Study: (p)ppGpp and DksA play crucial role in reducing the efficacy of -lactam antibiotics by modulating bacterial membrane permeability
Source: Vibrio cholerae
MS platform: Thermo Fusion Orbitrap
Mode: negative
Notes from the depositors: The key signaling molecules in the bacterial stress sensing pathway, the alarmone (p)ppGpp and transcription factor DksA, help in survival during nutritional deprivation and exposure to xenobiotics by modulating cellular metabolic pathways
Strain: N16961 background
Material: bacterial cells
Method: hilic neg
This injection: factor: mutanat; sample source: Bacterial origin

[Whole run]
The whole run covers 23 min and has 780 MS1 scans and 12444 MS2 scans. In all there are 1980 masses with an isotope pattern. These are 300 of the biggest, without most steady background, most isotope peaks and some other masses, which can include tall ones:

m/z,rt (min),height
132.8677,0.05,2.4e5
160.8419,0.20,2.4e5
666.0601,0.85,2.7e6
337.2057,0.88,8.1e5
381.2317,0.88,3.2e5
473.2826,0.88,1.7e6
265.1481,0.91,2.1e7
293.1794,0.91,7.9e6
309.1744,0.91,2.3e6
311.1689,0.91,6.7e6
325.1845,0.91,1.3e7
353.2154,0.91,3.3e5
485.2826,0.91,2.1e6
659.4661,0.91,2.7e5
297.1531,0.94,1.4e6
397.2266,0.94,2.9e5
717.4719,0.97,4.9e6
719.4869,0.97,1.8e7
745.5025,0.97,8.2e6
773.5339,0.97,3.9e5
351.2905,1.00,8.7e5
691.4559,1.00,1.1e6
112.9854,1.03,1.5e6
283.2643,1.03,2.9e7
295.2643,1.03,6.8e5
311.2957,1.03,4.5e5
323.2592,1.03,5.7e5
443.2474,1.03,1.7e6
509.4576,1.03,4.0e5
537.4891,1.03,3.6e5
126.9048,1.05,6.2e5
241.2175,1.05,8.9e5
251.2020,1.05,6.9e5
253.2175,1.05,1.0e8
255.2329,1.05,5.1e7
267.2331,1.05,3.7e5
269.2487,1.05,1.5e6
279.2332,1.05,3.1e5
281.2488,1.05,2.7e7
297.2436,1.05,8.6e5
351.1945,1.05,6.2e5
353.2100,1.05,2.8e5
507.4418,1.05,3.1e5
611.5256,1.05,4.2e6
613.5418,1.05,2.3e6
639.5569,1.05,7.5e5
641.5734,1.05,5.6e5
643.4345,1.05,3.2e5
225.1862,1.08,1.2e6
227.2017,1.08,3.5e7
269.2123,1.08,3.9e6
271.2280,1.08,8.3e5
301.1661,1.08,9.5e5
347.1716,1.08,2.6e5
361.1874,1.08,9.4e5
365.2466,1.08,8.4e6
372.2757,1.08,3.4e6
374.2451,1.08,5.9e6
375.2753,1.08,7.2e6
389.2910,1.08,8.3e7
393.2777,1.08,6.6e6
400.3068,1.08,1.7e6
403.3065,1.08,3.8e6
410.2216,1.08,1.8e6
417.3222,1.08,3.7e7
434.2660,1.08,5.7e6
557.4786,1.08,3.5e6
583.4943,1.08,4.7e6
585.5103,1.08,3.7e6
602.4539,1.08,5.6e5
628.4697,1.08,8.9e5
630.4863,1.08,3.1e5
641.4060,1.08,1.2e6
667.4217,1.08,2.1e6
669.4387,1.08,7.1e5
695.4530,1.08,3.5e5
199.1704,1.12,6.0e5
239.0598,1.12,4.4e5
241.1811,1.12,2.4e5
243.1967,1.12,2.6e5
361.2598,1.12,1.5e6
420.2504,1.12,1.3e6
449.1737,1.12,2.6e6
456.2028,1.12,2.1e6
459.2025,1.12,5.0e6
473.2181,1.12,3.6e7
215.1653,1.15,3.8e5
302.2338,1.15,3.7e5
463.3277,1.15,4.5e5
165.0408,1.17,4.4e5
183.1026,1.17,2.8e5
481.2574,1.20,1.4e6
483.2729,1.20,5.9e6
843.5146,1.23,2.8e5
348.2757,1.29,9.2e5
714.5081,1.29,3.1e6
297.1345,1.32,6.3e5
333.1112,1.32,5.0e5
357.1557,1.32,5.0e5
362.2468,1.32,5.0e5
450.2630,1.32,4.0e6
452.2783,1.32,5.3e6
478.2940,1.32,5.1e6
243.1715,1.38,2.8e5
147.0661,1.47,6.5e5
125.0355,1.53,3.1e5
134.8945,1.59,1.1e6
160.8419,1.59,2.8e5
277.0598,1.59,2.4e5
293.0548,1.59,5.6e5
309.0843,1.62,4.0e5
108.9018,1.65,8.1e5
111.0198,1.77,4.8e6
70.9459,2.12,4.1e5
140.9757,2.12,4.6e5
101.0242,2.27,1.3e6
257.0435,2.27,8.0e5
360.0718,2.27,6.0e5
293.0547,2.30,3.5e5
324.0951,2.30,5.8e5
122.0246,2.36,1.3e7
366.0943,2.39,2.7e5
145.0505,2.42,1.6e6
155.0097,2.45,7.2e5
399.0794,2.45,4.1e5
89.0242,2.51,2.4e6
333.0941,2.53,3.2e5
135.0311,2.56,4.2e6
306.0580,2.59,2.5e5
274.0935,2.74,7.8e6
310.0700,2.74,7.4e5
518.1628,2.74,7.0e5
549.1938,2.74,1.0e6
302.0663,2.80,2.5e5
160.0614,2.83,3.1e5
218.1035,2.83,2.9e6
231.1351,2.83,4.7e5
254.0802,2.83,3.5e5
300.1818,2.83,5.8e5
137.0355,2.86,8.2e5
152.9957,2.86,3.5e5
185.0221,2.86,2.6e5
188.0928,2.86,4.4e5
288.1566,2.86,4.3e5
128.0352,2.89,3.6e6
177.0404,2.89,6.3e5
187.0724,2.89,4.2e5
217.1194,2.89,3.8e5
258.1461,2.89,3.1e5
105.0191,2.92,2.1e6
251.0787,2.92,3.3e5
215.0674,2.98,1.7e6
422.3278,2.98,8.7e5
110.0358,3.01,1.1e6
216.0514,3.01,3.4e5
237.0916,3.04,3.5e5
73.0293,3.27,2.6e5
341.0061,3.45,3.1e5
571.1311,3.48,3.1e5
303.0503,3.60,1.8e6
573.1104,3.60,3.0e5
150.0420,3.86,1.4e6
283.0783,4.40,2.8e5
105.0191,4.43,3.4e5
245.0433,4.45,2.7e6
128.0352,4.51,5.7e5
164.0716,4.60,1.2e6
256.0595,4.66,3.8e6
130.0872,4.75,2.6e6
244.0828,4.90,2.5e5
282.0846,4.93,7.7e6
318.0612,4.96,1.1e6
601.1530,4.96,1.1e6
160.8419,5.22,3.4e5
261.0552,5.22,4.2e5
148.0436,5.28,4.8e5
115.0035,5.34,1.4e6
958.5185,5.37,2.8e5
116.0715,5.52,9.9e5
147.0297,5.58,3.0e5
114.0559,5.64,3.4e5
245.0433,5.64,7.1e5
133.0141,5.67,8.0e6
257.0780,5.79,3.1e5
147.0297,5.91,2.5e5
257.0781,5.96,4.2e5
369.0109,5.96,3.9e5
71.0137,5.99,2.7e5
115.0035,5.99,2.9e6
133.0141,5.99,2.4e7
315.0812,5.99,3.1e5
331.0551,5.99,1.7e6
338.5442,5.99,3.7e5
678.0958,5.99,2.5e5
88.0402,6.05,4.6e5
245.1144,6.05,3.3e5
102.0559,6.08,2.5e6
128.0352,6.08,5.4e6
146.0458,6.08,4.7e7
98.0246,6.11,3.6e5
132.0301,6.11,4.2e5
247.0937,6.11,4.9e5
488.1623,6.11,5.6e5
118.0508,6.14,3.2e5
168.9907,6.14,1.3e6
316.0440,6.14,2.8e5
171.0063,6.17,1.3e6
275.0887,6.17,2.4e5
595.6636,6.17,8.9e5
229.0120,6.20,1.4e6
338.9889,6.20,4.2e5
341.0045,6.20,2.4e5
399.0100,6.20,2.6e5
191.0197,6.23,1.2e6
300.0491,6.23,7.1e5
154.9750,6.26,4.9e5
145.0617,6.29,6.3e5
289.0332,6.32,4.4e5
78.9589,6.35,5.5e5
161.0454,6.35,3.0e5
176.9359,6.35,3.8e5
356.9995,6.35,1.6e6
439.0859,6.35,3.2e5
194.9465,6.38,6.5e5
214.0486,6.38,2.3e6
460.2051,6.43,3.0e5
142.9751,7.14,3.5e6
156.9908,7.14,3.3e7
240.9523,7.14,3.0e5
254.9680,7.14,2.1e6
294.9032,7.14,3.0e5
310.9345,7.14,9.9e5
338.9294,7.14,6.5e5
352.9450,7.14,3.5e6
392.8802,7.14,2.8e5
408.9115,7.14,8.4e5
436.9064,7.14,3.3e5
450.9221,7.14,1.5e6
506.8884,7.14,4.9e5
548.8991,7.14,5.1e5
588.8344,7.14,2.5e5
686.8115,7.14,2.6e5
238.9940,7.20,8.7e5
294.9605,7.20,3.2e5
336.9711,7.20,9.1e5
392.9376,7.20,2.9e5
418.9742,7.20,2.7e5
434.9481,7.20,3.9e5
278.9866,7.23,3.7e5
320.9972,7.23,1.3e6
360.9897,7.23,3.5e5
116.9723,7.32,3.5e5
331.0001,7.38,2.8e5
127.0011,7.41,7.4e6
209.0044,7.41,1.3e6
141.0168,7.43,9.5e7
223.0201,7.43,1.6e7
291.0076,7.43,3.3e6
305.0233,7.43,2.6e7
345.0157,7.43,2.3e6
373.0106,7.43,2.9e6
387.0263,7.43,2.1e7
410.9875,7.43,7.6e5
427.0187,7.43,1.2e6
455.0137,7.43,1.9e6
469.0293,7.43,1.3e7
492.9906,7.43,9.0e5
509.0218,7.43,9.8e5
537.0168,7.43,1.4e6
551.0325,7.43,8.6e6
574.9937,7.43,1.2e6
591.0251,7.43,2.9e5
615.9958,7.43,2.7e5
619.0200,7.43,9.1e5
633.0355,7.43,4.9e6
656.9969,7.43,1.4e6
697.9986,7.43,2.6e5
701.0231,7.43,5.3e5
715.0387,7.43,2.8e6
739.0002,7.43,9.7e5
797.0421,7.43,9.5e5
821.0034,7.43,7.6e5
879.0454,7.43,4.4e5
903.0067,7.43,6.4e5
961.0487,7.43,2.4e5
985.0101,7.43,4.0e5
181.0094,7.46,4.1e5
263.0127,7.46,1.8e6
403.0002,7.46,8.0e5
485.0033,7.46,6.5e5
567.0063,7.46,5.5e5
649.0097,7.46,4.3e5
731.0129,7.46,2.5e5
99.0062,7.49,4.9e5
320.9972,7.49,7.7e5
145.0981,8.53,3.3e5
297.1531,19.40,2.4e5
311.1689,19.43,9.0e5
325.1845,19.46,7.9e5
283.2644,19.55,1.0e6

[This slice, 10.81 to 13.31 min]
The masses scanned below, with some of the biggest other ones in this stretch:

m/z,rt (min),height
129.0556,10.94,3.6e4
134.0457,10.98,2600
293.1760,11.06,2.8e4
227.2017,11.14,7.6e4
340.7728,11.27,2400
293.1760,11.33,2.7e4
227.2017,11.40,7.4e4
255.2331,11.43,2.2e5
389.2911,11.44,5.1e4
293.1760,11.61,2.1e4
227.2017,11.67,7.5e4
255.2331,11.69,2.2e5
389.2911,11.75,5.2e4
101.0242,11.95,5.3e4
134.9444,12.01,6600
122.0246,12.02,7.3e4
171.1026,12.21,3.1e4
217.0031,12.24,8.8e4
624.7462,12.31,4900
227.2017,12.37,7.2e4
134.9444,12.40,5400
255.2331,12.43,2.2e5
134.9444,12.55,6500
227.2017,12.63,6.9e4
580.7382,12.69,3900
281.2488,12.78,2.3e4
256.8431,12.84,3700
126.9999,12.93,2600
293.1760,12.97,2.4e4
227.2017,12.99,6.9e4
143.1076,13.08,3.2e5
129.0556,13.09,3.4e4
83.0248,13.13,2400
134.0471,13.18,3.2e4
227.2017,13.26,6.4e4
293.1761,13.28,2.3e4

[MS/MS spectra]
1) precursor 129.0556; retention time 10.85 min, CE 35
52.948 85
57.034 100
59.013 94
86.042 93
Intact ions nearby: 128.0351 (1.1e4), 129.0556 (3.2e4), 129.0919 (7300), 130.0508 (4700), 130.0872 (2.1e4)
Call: The ion is C6H9O3-. (p = 1.00).
Peak assignments:
  57.034 C3H5O-
  59.013 C2H3O2-

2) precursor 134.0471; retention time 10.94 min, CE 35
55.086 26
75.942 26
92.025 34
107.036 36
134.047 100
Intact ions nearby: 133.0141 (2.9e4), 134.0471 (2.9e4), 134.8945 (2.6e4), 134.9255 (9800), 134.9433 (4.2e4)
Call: The ion is C5H4N5-. (p = 1.00).
Peak assignments:
  92.025 C4H2N3-
  107.036 C4H3N4-
  134.047 C5H4N5- precursor

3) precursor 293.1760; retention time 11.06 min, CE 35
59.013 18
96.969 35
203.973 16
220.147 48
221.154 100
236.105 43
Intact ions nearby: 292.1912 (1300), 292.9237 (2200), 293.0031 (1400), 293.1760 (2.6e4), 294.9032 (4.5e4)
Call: The ion is C17H25O4-. (p = 1.00).
Peak assignments:
  59.013 C2H3O2-
  220.147 C14H20O2-•
  221.154 C14H21O2-
  236.105 C13H16O4-•

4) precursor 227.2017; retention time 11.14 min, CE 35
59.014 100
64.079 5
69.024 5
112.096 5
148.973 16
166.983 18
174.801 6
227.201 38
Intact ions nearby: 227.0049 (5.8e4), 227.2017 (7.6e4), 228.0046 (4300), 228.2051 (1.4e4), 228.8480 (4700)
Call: The ion is C14H27O2-. (p = 1.00). Class: Fatty Acyls.
Peak assignments:
  59.014 C2H3O2-
  227.201 C14H27O2- precursor

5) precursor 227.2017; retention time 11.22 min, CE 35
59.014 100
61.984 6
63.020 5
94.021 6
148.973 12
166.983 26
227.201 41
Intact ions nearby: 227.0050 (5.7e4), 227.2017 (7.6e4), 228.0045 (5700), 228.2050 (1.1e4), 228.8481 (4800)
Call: The ion is C14H27O2-. (p = 1.00). Class: Fatty Acyls.
Peak assignments:
  59.014 C2H3O2-
  227.201 C14H27O2- precursor

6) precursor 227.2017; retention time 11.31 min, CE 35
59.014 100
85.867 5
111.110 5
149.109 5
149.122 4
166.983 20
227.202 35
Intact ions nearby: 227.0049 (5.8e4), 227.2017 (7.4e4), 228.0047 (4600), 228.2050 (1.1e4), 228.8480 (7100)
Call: The ion is C14H27O2-. (p = 0.99).
Peak assignments:
  59.014 C2H3O2-
  227.202 C14H27O2- precursor

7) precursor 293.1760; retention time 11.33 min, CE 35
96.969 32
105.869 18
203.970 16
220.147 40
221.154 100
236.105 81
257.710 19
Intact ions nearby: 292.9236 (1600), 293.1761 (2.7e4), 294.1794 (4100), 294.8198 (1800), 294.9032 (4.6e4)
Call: The ion is C17H25O4-. (p = 1.00).
Peak assignments:
  220.147 C14H20O2-•
  221.154 C14H21O2-
  236.105 C13H16O4-•

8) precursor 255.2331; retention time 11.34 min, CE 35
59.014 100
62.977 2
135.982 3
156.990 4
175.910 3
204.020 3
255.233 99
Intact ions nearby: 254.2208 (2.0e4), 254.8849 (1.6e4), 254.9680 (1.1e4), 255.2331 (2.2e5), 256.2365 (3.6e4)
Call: The ion is C16H31O2-. (p = 1.00).
Structure candidates for C16H32O2 [M-H]-, most likely first:
  Tetradecyl acetate, CCCCCCCCCCCCCCOC(C)=O, p=0.14
  tetradecan-2-yl acetate, CCCCCCCCCCCCC(C)OC(C)=O, p=0.05
  tetradecan-6-yl acetate, CCCCCCCCC(CCCCC)OC(C)=O, p=0.04
  tetradecan-7-yl acetate, CCCCCCCC(CCCCCC)OC(C)=O, p=0.03
  not listed, p=0.74
Peak assignments:
  59.014 C2H3O2-
  255.233 C16H31O2- precursor

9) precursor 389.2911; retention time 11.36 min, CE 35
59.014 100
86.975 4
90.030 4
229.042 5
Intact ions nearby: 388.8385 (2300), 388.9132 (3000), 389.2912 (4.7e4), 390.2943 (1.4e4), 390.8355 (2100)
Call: The ion is C21H41O6-. (p = 0.96).
Peak assignments:
  59.014 C2H3O2-

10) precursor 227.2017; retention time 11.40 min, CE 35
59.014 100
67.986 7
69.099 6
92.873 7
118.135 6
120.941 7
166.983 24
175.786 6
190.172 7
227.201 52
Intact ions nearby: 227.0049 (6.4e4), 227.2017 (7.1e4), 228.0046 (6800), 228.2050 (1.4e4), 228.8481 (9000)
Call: The ion is C14H27O2-. (p = 0.99).
Peak assignments:
  59.014 C2H3O2-
  227.201 C14H27O2- precursor

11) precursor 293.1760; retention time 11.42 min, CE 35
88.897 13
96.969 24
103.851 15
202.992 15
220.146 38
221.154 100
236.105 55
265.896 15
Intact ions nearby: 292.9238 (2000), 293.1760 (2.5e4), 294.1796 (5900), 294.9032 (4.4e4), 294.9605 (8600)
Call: The ion is C17H25O4-. (p = 1.00).
Peak assignments:
  220.146 C14H20O2-•
  221.154 C14H21O2-
  236.105 C13H16O4-•

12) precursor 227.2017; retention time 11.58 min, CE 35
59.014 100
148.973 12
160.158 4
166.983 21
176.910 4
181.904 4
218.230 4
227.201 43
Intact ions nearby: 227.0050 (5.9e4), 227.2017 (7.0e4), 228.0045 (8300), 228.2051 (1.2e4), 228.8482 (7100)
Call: The ion is C14H27O2-. (p = 1.00). Class: Fatty Acyls.
Peak assignments:
  59.014 C2H3O2-
  227.201 C14H27O2- precursor

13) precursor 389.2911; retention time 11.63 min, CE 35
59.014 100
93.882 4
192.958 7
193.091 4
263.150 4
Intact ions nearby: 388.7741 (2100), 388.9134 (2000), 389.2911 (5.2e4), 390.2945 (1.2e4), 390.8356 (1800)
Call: The ion is C21H41O6-. (p = 0.98).
Peak assignments:
  59.014 C2H3O2-

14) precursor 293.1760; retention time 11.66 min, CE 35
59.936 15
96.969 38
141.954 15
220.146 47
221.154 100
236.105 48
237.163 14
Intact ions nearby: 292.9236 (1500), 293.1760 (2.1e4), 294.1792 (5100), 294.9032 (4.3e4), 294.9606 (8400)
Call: The ion is C17H25O4-. (p = 1.00).
Peak assignments:
  220.146 C14H20O2-•
  221.154 C14H21O2-
  236.105 C13H16O4-•

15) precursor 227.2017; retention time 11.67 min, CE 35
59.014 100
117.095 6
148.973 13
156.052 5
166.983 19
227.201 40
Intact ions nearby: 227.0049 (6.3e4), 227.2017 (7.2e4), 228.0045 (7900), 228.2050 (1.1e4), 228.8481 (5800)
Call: The ion is C14H27O2-. (p = 1.00). Class: Fatty Acyls.
Peak assignments:
  59.014 C2H3O2-
  227.201 C14H27O2- precursor

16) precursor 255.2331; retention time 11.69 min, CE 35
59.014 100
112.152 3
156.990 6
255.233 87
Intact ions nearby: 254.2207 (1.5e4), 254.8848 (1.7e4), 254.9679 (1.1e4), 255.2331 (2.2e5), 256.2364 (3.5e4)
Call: The ion is C16H31O2-. (p = 0.98).
Structure candidates for C16H32O2 [M-H]-, most likely first:
  tetradecan-2-yl acetate, CCCCCCCCCCCCC(C)OC(C)=O, p=0.09
  Tetradecyl acetate, CCCCCCCCCCCCCCOC(C)=O, p=0.06
  tetradecan-6-yl acetate, CCCCCCCCC(CCCCC)OC(C)=O, p=0.06
  tetradecan-7-yl acetate, CCCCCCCC(CCCCCC)OC(C)=O, p=0.06
  not listed, p=0.73
Peak assignments:
  59.014 C2H3O2-
  255.233 C16H31O2- precursor

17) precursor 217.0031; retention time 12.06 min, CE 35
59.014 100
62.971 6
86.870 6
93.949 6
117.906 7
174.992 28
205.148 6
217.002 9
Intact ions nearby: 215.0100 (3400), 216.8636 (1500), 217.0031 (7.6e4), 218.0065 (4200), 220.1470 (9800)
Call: Mass differences fit C2H2O to 174.992. Tentative formulas, best first: C4H11O6P2-, score 0.17. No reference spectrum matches.

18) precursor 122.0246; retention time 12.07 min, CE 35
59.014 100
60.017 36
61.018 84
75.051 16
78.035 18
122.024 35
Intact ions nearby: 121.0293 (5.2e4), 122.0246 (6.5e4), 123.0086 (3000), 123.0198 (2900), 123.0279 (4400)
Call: The ion is C6H4NO2-. This scan alone may not settle the call.

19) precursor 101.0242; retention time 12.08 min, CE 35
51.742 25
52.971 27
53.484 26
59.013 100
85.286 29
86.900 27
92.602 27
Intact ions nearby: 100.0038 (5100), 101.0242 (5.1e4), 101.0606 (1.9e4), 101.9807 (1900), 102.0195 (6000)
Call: Tentative composition C4H5O3-. Much of the strong signal is not assigned to this ion.

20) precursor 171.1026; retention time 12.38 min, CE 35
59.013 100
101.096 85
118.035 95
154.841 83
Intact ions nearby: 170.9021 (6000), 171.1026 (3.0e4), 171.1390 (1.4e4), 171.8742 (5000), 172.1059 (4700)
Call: The ion is C9H15O3-. (p = 0.90).
Peak assignments:
  59.013 C2H3O2-
  101.096 C6H13O-

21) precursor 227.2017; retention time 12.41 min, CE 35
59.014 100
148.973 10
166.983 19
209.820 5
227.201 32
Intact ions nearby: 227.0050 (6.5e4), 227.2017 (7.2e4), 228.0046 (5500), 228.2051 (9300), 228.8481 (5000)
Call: The ion is C14H27O2-. (p = 1.00). Class: Fatty Acyls.
Peak assignments:
  59.014 C2H3O2-
  227.201 C14H27O2- precursor

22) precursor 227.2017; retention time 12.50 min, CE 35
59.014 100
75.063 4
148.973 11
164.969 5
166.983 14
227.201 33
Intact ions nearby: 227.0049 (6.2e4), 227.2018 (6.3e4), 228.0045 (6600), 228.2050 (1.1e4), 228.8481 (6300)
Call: The ion is C14H27O2-. (p = 1.00). Class: Fatty Acyls.
Peak assignments:
  59.014 C2H3O2-
  227.201 C14H27O2- precursor

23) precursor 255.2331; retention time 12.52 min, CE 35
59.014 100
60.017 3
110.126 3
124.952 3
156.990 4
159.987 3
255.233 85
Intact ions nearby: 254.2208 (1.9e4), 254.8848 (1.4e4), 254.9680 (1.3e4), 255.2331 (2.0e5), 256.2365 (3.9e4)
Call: C16H31O2-; most likely C16H32O2 as [M-H]-. No structure assigned. (p = 0.94). Class: Fatty Acyls.
Peak assignments:
  59.014 C2H3O2-
  255.233 C16H31O2- precursor

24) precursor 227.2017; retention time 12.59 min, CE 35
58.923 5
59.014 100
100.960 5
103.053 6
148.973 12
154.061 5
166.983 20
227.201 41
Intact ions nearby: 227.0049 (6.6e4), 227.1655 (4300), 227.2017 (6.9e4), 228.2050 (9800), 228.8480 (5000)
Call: The ion is C14H27O2-. (p = 1.00). Class: Fatty Acyls.
Peak assignments:
  59.014 C2H3O2-
  227.201 C14H27O2- precursor

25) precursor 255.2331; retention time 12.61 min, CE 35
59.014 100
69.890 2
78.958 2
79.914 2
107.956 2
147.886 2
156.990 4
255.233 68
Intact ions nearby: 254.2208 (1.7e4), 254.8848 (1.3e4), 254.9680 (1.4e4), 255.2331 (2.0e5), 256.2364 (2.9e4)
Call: C16H31O2-; most likely C16H32O2 as [M-H]-. No structure assigned. (p = 0.95).
Structure candidates for C16H32O2 [M-H]-, most likely first:
  Palmitic acid, CCCCCCCCCCCCCCCC(=O)O, p=0.45
  Tetradecyl acetate, CCCCCCCCCCCCCCOC(C)=O, p=0.05
  3,13-dimethyltetradecanoic acid, CC(C)CCCCCCCCCC(C)CC(=O)O, p=0.04
  not listed, p=0.46
Peak assignments:
  59.014 C2H3O2-
  255.233 C16H31O2- precursor

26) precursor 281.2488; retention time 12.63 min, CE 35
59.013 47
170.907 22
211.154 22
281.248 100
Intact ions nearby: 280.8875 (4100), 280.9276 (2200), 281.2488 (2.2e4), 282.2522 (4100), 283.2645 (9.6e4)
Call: The ion is C18H33O2-. (p = 0.92).
Structure candidates for C18H34O2 [M-H]-, most likely first:
  11E-Hexadecenyl acetate, CCCCC=CCCCCCCCCCCOC(C)=O, p=0.06
  7-Hexadecenyl acetate, CCCCCCCCC=CCCCCCCOC(C)=O, p=0.05
  not listed, p=0.89
Peak assignments:
  59.013 C2H3O2-
  281.248 C18H33O2- precursor

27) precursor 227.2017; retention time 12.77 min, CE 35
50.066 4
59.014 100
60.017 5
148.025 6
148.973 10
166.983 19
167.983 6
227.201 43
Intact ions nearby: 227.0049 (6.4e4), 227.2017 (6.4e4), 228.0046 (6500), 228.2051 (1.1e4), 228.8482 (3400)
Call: The ion is C14H27O2-. (p = 1.00). Class: Fatty Acyls.
Peak assignments:
  59.014 C2H3O2-
  227.201 C14H27O2- precursor

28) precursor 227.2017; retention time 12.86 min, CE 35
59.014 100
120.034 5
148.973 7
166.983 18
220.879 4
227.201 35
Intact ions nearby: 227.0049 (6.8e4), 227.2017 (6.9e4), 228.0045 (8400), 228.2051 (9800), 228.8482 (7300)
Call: The ion is C14H27O2-. (p = 1.00). Class: Fatty Acyls.
Peak assignments:
  59.014 C2H3O2-
  227.201 C14H27O2- precursor

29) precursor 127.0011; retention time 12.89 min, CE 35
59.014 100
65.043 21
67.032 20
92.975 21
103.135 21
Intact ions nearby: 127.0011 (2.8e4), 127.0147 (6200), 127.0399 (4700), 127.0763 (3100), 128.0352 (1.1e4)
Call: The ion is C3H4NaO4-. This ion alone may not settle the call. (p = 0.92).
Peak assignments:
  59.014 C2H3O2-

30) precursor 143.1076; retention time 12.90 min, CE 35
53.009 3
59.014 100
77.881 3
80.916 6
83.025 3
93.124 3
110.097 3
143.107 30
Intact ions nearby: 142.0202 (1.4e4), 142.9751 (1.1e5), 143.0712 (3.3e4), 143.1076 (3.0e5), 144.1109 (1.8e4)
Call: C8H15O2-; most likely C8H16O2 as [M-H]-. No structure assigned. (p = 0.95).
Structure candidates for C8H16O2 [M-H]-, most likely first:
  Hexyl acetate, CCCCCCOC(C)=O, p=0.25
  not listed, p=0.75
Peak assignments:
  59.014 C2H3O2-
  143.107 C8H15O2- precursor

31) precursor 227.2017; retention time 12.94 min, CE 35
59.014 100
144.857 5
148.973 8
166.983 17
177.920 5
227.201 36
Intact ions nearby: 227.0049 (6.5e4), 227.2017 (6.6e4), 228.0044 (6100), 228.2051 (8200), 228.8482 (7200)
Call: The ion is C14H27O2-. (p = 1.00). Class: Fatty Acyls.
Peak assignments:
  59.014 C2H3O2-
  227.201 C14H27O2- precursor

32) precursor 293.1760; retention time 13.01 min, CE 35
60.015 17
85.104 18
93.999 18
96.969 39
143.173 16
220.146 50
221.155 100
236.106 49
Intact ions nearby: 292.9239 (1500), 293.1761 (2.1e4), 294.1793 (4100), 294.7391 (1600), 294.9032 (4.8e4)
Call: The ion is C17H25O4-. (p = 1.00).
Peak assignments:
  220.146 C14H20O2-•
  221.155 C14H21O2-
  236.106 C13H16O4-•

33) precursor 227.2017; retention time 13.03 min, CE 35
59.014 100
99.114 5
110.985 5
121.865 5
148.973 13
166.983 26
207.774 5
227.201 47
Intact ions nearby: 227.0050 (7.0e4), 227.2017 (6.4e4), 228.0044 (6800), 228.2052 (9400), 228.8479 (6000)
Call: The ion is C14H27O2-. (p = 1.00). Class: Fatty Acyls.
Peak assignments:
  59.014 C2H3O2-
  227.201 C14H27O2- precursor

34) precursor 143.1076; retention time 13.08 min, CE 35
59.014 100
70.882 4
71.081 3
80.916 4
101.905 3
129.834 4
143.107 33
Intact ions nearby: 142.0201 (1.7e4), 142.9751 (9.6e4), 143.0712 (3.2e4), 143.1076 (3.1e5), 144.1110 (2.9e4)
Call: C8H15O2-; most likely C8H16O2 as [M-H]-. No structure assigned. (p = 0.95).
Structure candidates for C8H16O2 [M-H]-, most likely first:
  Hexyl acetate, CCCCCCOC(C)=O, p=0.25
  not listed, p=0.75
Peak assignments:
  59.014 C2H3O2-
  143.107 C8H15O2- precursor

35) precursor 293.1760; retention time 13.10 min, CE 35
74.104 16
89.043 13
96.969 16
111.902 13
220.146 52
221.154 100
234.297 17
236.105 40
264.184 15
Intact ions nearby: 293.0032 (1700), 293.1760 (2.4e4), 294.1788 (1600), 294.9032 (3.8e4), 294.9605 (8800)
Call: The ion is C17H25O4-. (p = 1.00).
Peak assignments:
  220.146 C14H20O2-•
  221.154 C14H21O2-
  236.105 C13H16O4-•

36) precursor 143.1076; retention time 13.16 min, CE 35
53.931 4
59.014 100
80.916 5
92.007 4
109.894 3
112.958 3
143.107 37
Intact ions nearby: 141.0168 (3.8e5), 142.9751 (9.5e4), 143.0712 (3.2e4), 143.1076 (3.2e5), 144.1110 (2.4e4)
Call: C8H15O2-; most likely C8H16O2 as [M-H]-. No structure assigned. (p = 0.95).
Structure candidates for C8H16O2 [M-H]-, most likely first:
  Hexyl acetate, CCCCCCOC(C)=O, p=0.25
  not listed, p=0.75
Peak assignments:
  59.014 C2H3O2-
  143.107 C8H15O2- precursor

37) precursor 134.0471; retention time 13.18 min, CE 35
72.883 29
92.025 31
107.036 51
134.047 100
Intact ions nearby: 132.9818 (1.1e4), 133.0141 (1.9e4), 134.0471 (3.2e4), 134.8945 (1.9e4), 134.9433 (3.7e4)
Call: The ion is C5H4N5-. (p = 1.00).
Peak assignments:
  92.025 C4H2N3-
  107.036 C4H3N4-
  134.047 C5H4N5- precursor

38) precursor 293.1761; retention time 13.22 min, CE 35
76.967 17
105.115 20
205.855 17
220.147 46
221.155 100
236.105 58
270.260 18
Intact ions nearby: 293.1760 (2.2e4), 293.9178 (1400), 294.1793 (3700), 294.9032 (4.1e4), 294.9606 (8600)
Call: The ion is C17H25O4-. (p = 1.00).
Peak assignments:
  220.147 C14H20O2-•
  221.155 C14H21O2-
  236.105 C13H16O4-•

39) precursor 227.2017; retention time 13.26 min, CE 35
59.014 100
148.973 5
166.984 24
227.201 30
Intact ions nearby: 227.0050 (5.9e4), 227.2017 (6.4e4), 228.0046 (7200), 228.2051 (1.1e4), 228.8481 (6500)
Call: The ion is C14H27O2-. (p = 1.00). Class: Fatty Acyls.
Peak assignments:
  59.014 C2H3O2-
  227.201 C14H27O2- precursor

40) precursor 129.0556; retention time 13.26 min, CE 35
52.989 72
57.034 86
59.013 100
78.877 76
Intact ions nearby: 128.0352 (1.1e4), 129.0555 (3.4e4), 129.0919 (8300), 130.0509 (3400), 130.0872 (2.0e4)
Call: The ion is C6H9O3-. (p = 1.00).
Peak assignments:
  57.034 C3H5O-
  59.013 C2H3O2-

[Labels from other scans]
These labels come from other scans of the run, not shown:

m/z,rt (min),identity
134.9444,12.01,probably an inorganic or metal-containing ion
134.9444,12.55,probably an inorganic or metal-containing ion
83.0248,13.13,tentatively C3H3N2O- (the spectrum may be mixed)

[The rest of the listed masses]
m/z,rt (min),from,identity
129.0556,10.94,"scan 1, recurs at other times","C6H9O3- (perhaps background, or a peak's tail)"
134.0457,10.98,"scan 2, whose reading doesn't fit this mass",unknown
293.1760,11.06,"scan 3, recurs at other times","C17H25O4- (perhaps background, or a peak's tail)"
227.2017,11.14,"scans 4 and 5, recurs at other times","C14H27O2- (perhaps background, or a peak's tail)"
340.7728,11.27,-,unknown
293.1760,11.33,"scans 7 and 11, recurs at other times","C17H25O4- (perhaps background, or a peak's tail)"
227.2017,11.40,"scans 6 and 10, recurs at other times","C14H27O2- (perhaps background, or a peak's tail)"
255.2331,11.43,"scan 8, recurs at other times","C16H31O2- (perhaps background, or a peak's tail)"
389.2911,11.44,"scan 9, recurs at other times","C21H41O6- (perhaps background, or a peak's tail)"
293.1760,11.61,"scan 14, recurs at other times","C17H25O4- (perhaps background, or a peak's tail)"
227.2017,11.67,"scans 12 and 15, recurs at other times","C14H27O2- (perhaps background, or a peak's tail)"
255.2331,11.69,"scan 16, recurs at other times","C16H31O2- (perhaps background, or a peak's tail)"
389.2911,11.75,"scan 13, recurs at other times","C21H41O6- (perhaps background, or a peak's tail)"
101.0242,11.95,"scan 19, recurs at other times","tentatively C4H5O3- (the spectrum may be mixed) (perhaps background, or a peak's tail)"
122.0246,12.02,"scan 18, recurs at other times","probably C6H4NO2- (perhaps background, or a peak's tail)"
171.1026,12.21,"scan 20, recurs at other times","C9H15O3- (perhaps background, or a peak's tail)"
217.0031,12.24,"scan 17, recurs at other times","unknown (perhaps background, or a peak's tail)"
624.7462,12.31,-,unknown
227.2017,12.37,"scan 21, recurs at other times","C14H27O2- (perhaps background, or a peak's tail)"
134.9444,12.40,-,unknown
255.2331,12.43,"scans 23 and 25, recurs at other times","probably C16H32O2 [M-H]- (perhaps background, or a peak's tail)"
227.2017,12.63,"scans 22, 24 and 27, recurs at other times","C14H27O2- (perhaps background, or a peak's tail)"
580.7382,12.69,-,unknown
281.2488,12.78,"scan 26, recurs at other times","C18H33O2- (perhaps background, or a peak's tail)"
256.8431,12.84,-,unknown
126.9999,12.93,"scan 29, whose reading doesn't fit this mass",unknown
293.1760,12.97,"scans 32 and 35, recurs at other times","C17H25O4- (perhaps background, or a peak's tail)"
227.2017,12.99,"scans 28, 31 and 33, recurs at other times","C14H27O2- (perhaps background, or a peak's tail)"
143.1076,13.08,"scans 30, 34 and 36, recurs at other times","probably C8H16O2 [M-H]- (perhaps background, or a peak's tail)"
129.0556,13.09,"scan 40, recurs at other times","C6H9O3- (perhaps background, or a peak's tail)"
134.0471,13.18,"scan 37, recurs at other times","C5H4N5- (perhaps background, or a peak's tail)"
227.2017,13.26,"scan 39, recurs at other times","C14H27O2- (perhaps background, or a peak's tail)"
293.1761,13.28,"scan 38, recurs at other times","C17H25O4- (perhaps background, or a peak's tail)"